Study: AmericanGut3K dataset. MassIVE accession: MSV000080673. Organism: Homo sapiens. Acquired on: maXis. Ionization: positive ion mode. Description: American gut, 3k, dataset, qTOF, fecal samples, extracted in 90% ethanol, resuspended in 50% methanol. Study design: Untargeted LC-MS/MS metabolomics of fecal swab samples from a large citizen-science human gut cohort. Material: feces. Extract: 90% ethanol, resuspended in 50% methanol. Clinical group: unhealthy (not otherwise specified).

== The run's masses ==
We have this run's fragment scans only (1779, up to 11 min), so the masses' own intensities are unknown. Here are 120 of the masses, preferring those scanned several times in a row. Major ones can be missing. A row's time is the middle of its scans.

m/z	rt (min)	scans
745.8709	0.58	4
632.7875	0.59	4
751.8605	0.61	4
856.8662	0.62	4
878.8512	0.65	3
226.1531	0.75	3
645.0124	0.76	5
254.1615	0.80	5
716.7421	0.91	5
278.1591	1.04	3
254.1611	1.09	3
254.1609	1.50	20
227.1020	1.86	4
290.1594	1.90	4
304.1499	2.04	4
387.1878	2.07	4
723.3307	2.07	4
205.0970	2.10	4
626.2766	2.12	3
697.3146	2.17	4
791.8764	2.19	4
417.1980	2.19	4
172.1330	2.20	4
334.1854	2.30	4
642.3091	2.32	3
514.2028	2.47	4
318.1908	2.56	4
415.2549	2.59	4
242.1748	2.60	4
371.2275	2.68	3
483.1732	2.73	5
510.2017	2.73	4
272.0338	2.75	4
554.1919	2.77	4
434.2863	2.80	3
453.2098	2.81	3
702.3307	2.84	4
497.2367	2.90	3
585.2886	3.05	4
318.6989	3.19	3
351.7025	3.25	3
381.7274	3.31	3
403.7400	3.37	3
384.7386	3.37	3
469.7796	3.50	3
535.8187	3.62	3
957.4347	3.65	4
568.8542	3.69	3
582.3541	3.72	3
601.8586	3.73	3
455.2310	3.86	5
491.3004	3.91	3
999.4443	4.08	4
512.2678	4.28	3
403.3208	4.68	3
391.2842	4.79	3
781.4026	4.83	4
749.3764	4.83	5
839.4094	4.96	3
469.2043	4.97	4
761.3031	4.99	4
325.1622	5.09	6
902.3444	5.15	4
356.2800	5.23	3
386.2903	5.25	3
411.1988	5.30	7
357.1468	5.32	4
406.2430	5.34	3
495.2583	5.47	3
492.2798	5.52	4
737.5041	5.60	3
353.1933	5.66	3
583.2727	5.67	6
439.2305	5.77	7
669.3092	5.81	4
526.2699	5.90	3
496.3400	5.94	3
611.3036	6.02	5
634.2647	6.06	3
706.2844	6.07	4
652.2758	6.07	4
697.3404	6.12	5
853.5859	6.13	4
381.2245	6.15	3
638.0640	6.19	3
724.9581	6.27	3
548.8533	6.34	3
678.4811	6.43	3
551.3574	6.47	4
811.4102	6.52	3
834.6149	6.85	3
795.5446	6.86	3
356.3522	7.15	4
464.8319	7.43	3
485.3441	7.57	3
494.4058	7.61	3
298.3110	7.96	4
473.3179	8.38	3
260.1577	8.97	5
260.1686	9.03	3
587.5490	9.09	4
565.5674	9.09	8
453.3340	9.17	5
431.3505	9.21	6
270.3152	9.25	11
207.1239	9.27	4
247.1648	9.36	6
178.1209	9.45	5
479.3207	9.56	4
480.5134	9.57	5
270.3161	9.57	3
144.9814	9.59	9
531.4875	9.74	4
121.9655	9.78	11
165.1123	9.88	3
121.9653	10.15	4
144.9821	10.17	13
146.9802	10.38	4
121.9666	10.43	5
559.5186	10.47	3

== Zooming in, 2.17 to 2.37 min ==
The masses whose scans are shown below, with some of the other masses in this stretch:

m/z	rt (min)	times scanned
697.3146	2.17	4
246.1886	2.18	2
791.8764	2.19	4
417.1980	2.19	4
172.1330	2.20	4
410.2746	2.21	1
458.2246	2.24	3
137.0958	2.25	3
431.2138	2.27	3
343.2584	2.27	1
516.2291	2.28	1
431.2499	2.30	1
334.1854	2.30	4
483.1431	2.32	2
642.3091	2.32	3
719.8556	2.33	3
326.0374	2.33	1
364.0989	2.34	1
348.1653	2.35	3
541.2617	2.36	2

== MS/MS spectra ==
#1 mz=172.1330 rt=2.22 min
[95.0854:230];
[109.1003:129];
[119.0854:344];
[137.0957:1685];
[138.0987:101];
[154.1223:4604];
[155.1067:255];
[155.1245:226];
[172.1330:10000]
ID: gabapentin, C9H17NO2, [M+H]+, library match (level 2). SMILES OC(=O)CC1(CN)CCCCC1.
Peak assignments: 95.0854 C7H11+ (C2H7NO2 lost); 109.1003 C8H13+ (CH5NO2 lost); 119.0854 C9H11+ (2 H2O + NH3 lost); 137.0957 C9H13O+ (H2O + NH3 lost); 154.1223 C9H16NO+ (H2O lost); 155.1067 C9H15O2+ (NH3 lost); 172.1330 precursor

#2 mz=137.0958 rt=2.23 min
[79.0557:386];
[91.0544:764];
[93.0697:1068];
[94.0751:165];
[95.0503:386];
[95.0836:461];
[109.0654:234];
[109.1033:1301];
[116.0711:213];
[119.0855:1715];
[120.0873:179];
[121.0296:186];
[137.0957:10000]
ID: Likely formula C9H12O ([M+H]+, ion C9H13O+). This scan alone may not settle the call.
Structure candidates, most likely first: Godecke, O=C1CC2(CCCCC2)CO1 as [M+H-H2O]+: 0.09; 3-cyclohexa-2,4-dien-1-ylpropanal, O=CCCC1C=CC=CC1 as [M+H]+: 0.04; 1,3-dimethylcyclohexa-2,5-diene-1-carbaldehyde, CC1=CC(C)(C=O)C=CC1 as [M+H]+: 0.04; none of these: 0.83
Peak assignments: 91.0544 C7H7+ (C2H6O lost); 93.0697 C7H9+ (C2H4O lost); 109.0654 C7H9O+ (C2H4 lost); 119.0855 C9H11+ (H2O lost); 137.0957 precursor

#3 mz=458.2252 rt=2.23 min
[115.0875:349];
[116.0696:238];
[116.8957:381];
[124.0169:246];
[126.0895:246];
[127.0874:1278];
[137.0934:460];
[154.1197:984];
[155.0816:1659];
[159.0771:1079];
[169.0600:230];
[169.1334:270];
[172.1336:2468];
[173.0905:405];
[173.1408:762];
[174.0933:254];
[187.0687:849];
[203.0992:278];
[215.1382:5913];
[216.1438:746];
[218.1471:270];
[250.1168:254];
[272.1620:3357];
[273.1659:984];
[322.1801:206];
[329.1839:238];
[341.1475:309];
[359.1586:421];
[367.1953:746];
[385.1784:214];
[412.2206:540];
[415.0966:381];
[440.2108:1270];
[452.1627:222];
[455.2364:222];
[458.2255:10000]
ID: Tentative composition C19H32N5O8+.
Peak assignments: 116.0696 C5H10NO2+; 155.0816 C7H11N2O2+; 169.1334 C9H17N2O+; 172.1336 C9H18NO2+; 187.0687 C5H9N5O3+•; 215.1382 C10H19N2O3+; 250.1168 C12H16N3O3+; 367.1953 C17H27N4O5+ (C2H5NO3 lost); 440.2108 C19H30N5O7+ (H2O lost); 458.2255 precursor

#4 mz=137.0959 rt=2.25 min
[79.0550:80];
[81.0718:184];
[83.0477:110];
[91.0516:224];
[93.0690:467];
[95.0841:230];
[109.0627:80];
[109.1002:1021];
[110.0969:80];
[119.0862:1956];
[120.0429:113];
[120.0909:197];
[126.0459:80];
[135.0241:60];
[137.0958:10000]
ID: Ion formula C9H13O+; adduct and structure open. This scan alone may not settle the call.
Peak assignments: 79.0550 C6H7+ (C3H6O lost); 93.0690 C7H9+ (C2H4O lost); 109.1002 C8H13+ (CO lost); 119.0862 C9H11+ (H2O lost); 137.0958 precursor

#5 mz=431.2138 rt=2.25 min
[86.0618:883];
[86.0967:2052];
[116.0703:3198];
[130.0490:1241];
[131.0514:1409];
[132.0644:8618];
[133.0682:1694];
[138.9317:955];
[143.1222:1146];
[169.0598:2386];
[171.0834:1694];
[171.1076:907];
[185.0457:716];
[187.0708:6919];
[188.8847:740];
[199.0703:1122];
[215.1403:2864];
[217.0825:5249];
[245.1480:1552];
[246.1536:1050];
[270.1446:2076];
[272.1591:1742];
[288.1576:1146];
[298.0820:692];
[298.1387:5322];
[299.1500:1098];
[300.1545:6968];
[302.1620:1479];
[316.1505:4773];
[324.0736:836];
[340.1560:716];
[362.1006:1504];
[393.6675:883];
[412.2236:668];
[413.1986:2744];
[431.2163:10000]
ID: By mass alone: 169.0598 C7H9N2O3+, 132.0644 C5H10NO3+, 130.0490 C5H8NO3+, 116.0703 C5H10NO2+, 86.0967 C5H12N+. Commonly read as 86.0967 (leucine or isoleucine immonium), though other structures fit. No formula scored well. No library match.

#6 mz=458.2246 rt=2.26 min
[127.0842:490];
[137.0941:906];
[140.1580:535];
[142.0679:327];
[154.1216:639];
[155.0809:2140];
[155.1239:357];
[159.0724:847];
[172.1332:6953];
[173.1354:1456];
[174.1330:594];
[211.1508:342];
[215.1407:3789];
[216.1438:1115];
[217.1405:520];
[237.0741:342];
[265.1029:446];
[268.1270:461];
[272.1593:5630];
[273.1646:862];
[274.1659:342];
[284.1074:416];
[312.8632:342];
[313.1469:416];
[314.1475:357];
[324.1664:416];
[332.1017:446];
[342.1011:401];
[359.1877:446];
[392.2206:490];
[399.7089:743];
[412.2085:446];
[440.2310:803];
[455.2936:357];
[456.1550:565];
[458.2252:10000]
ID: Tentative composition C19H32N5O8+. This scan alone may not settle the call.
Peak assignments: 137.0941 C7H11N3+•; 154.1216 C9H16NO+; 155.0809 C7H11N2O2+; 172.1332 C9H18NO2+; 215.1407 C13H17N3+•; 237.0741 C12H13O5+; 265.1029 C9H17N2O7+; 268.1270 C12H18N3O4+; 272.1593 C12H22N3O4+; 284.1074 C8H18N3O8+; 314.1475 C17H20N3O3+; 458.2252 precursor

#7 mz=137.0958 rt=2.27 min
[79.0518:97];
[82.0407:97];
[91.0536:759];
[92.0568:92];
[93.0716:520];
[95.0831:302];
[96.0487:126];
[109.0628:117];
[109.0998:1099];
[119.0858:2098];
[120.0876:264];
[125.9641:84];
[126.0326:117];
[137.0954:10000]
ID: Likely formula C9H12O ([M+H]+, ion C9H13O+). This scan alone may not settle the call.
Structure candidates, most likely first: Godecke, O=C1CC2(CCCCC2)CO1 as [M+H-H2O]+: 0.09; 3-cyclohexa-2,4-dien-1-ylpropanal, O=CCCC1C=CC=CC1 as [M+H]+: 0.04; 1,3-dimethylcyclohexa-2,5-diene-1-carbaldehyde, CC1=CC(C)(C=O)C=CC1 as [M+H]+: 0.04; none of these: 0.83
Peak assignments: 91.0536 C7H7+ (C2H6O lost); 119.0858 C9H11+ (H2O lost); 137.0954 precursor

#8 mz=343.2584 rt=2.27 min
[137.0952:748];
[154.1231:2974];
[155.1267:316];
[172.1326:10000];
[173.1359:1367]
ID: Appears at about the same time as scan 1, and together they fit one molecule, C9H17NO2, as [M+H]+ there and [2M+H]+ here. So this ion is probably C18H35N2O4+.
Peak assignments: 137.0952 C9H13O+; 154.1231 C9H16NO+; 172.1326 C9H18NO2+

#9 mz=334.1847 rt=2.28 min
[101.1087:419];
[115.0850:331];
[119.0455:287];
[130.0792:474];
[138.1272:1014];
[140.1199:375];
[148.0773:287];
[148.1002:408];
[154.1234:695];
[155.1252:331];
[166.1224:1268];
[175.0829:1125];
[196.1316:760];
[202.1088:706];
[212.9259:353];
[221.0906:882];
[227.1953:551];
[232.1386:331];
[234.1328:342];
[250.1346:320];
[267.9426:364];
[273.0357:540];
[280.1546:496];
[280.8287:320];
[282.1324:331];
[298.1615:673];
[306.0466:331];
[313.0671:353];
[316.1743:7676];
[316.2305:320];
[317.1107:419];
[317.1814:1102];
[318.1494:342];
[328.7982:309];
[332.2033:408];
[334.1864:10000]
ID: Likely formula C15H27NO7 ([M+H]+, ion C15H28NO7+). This scan alone may not settle the call.
Peak assignments: 138.1272 C9H16N+; 166.1224 C10H16NO+; 196.1316 C11H18NO2+; 234.1328 C10H20NO5+; 280.1546 C15H22NO4+ (3 H2O lost); 282.1324 C14H20NO5+; 316.1743 C15H26NO6+ (H2O lost); 334.1864 precursor

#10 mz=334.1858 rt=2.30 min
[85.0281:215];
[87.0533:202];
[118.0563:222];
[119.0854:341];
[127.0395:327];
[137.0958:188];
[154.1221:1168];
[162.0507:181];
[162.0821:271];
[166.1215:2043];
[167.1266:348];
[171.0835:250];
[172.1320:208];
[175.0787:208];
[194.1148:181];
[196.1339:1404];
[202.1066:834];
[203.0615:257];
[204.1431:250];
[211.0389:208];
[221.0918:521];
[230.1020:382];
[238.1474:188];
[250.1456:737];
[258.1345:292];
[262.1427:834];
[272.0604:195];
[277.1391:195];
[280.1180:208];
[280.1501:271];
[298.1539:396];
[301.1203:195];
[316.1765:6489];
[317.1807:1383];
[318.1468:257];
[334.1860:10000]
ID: Likely formula C15H27NO7 ([M+H]+, ion C15H28NO7+).
Peak assignments: 119.0854 C9H11+; 127.0395 C6H7O3+; 154.1221 C9H16NO+; 166.1215 C10H16NO+; 196.1339 C11H18NO2+; 202.1066 C9H16NO4+; 230.1020 C10H16NO5+; 258.1345 C12H20NO5+ (C3H8O2 lost); 262.1427 C15H20NO3+; 316.1765 C15H26NO6+ (H2O lost); 334.1860 precursor

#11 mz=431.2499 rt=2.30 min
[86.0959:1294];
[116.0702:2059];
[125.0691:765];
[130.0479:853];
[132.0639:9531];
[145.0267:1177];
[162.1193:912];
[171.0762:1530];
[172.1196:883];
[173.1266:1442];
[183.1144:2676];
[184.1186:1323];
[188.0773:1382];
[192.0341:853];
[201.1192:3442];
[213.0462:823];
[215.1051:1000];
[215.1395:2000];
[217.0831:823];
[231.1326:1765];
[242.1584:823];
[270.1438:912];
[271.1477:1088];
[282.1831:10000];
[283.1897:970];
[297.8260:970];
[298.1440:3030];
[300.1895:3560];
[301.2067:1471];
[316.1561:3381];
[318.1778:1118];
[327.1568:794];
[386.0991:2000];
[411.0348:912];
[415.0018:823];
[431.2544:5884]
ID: By mass alone: 116.0702 C5H10NO2+, 86.0959 C5H12N+. No formula scored well. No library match.

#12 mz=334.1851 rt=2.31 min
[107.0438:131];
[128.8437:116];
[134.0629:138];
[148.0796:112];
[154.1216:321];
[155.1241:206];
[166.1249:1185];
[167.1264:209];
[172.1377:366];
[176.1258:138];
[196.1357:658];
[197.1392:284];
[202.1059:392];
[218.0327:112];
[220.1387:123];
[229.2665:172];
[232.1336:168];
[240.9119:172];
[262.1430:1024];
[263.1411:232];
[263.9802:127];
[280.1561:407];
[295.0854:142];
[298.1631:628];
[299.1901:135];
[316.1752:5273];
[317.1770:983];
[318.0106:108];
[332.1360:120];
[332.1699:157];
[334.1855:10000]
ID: Losses from the precursor: H2O to 316.1752, 2 H2O to 298.1631. Formula candidates: C15H28NO7+, score 0.92. Top candidate: [M+H]+ of C15H27NO7. If C15H28NO7+: peaks explained: 316.1752 C15H26NO6+, 298.1631 C15H24NO5+, 262.1430 C15H20NO3+, 202.1059 C9H16NO4+, 154.1216 C9H16NO+. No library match.

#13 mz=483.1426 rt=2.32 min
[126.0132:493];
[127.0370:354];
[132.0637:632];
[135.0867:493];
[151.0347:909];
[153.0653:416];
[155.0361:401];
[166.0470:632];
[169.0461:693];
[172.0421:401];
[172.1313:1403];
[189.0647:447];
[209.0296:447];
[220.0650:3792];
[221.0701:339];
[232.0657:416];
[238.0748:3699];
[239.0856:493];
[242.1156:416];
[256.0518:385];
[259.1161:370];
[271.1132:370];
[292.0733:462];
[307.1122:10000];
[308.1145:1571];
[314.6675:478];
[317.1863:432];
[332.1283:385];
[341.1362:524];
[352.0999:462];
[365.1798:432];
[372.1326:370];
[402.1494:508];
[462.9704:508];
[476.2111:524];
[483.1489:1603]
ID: [M+H]+ of C19H20F2N6O7; a weak lead is O=C(O)C1OC(OC(Cn2cncn2)(Cn2cncn2)c2ccc(F)cc2F)C(O)C(O)C1O or something close to it. Class: Organooxygen compounds. This scan alone may not settle the call.
Peak assignments: 153.0653 C7H9N2O2+; 189.0647 C10H9N2O2+; 209.0296 C7H5N4O4+; 232.0657 C6H10N5O5+; 238.0748 C6H10F2N5O3+

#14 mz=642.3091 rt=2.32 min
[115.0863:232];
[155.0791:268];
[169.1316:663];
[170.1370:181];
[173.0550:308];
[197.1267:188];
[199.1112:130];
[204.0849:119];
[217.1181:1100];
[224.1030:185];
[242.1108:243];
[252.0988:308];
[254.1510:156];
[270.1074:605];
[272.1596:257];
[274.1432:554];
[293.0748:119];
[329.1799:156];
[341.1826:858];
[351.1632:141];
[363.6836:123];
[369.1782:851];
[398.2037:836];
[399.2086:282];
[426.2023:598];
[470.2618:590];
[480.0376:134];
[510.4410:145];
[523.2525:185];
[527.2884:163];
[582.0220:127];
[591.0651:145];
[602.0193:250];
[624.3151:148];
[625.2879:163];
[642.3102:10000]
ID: Likely formula C27H43N7O11 ([M+H]+, ion C27H44N7O11+).
Peak assignments: 115.0863 C5H11N2O+; 155.0791 C5H9N5O+•; 173.0550 C6H9N2O4+; 199.1112 C14H15O+; 224.1030 C10H14N3O3+; 274.1432 C16H20NO3+; 293.0748 C13H13N2O6+; 642.3102 precursor

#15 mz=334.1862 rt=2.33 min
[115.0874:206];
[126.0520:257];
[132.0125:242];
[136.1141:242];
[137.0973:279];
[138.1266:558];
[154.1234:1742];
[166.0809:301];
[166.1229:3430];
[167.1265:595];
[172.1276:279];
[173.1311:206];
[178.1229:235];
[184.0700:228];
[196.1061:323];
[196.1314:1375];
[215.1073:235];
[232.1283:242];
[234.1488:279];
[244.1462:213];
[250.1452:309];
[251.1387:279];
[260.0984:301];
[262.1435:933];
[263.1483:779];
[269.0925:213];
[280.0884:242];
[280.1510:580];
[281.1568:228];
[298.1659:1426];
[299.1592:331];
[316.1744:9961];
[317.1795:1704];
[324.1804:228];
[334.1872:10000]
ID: Likely formula C15H27NO7 ([M+H]+, ion C15H28NO7+).
Peak assignments: 138.1266 C9H16N+; 166.1229 C10H16NO+; 196.1314 C11H18NO2+; 262.1435 C15H20NO3+; 263.1483 C12H23O6+ (C3H5NO lost); 298.1659 C15H24NO5+ (2 H2O lost); 316.1744 C15H26NO6+ (H2O lost); 334.1872 precursor

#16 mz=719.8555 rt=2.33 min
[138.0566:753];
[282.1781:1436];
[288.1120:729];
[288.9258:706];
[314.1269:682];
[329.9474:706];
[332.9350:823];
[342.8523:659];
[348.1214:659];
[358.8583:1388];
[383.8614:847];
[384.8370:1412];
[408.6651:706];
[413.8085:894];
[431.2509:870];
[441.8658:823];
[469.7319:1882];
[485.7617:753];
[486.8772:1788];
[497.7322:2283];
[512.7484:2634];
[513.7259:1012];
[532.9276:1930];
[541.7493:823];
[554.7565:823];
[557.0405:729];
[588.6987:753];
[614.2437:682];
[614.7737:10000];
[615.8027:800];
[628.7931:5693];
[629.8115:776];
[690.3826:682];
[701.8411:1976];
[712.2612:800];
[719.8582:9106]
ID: Losses from the precursor: H2O to 701.8411, C3H9NO2 to 628.7931. No formula scored well. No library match.

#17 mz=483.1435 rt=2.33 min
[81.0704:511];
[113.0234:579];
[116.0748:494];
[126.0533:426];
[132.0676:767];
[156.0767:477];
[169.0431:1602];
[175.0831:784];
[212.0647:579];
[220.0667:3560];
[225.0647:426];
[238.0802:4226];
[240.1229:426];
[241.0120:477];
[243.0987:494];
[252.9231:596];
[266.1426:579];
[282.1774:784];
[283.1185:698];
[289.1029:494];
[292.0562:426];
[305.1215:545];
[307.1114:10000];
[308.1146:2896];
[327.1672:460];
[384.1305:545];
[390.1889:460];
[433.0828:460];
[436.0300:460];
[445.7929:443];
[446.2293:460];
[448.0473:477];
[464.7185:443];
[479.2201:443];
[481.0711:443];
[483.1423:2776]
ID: [M+H]+ of C19H20F2N6O7; a weak lead is O=C(O)C1OC(OC(Cn2cncn2)(Cn2cncn2)c2ccc(F)cc2F)C(O)C(O)C1O or something close to it. This scan alone may not settle the call.
Peak assignments: 81.0704 C6H9+; 225.0647 C13H9N2O2+; 307.1114 C13H13F2N6O+; 483.1423 precursor

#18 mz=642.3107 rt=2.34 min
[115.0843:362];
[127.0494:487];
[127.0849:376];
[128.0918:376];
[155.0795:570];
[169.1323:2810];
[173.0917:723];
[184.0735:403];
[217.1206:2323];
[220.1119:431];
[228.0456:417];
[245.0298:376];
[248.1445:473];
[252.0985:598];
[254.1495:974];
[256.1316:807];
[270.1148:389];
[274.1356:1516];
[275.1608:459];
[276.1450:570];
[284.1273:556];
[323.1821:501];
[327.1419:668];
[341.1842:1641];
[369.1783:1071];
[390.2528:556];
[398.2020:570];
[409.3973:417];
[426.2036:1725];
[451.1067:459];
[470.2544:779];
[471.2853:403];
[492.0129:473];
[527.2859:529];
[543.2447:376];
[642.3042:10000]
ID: Likely formula C27H43N7O11 ([M+H]+, ion C27H44N7O11+). This scan alone may not settle the call.
Peak assignments: 127.0494 C5H7N2O2+; 155.0795 C5H9N5O+•; 169.1323 C9H17N2O+; 173.0917 C7H13N2O3+; 220.1119 C16H14N+; 248.1445 C7H18N7O3+; 254.1495 C12H20N3O3+; 256.1316 C16H18NO2+; 274.1356 C6H20N5O7+; 284.1273 C17H18NO3+; 341.1842 C20H25N2O3+; 390.2528 C25H32N3O+; 451.1067 C20H21NO11+•; 470.2544 C16H36N7O9+; 471.2853 C25H37N5O4+•; 527.2859 C26H37N7O5+•; 543.2447 C25H33N7O7+•; 642.3042 precursor

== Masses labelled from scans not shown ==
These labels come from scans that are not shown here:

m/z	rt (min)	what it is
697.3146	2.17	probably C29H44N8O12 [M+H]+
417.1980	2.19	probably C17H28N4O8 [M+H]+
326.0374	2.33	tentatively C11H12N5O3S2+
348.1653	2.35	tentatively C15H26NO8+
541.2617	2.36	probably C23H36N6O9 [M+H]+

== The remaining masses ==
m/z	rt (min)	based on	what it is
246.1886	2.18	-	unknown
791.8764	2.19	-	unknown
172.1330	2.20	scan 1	putatively gabapentin, C9H17NO2 [M+H]+
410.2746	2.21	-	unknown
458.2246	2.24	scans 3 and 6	tentatively C19H32N5O8+
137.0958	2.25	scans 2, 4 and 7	probably C9H12O [M+H]+
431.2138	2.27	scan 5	unknown
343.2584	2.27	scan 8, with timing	probably [2M+H]+ of the molecule that gives 172.1330 (putatively gabapentin)
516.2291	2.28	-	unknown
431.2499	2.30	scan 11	unknown
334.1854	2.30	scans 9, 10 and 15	probably C15H27NO7 [M+H]+
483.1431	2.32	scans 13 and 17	tentatively O=C(O)C1OC(OC(Cn2cncn2)(Cn2cncn2)c2ccc(F)cc2F)C(O)C(O)C1O or an isomer, C19H20F2N6O7 [M+H]+
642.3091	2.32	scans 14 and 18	probably C27H43N7O11 [M+H]+
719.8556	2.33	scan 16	unknown
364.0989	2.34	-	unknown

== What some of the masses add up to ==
- At 2.20 min, 2 masses probably come from one molecule, putatively gabapentin (C9H17NO2): 172.1330 [M+H]+ and 343.2584 [2M+H]+.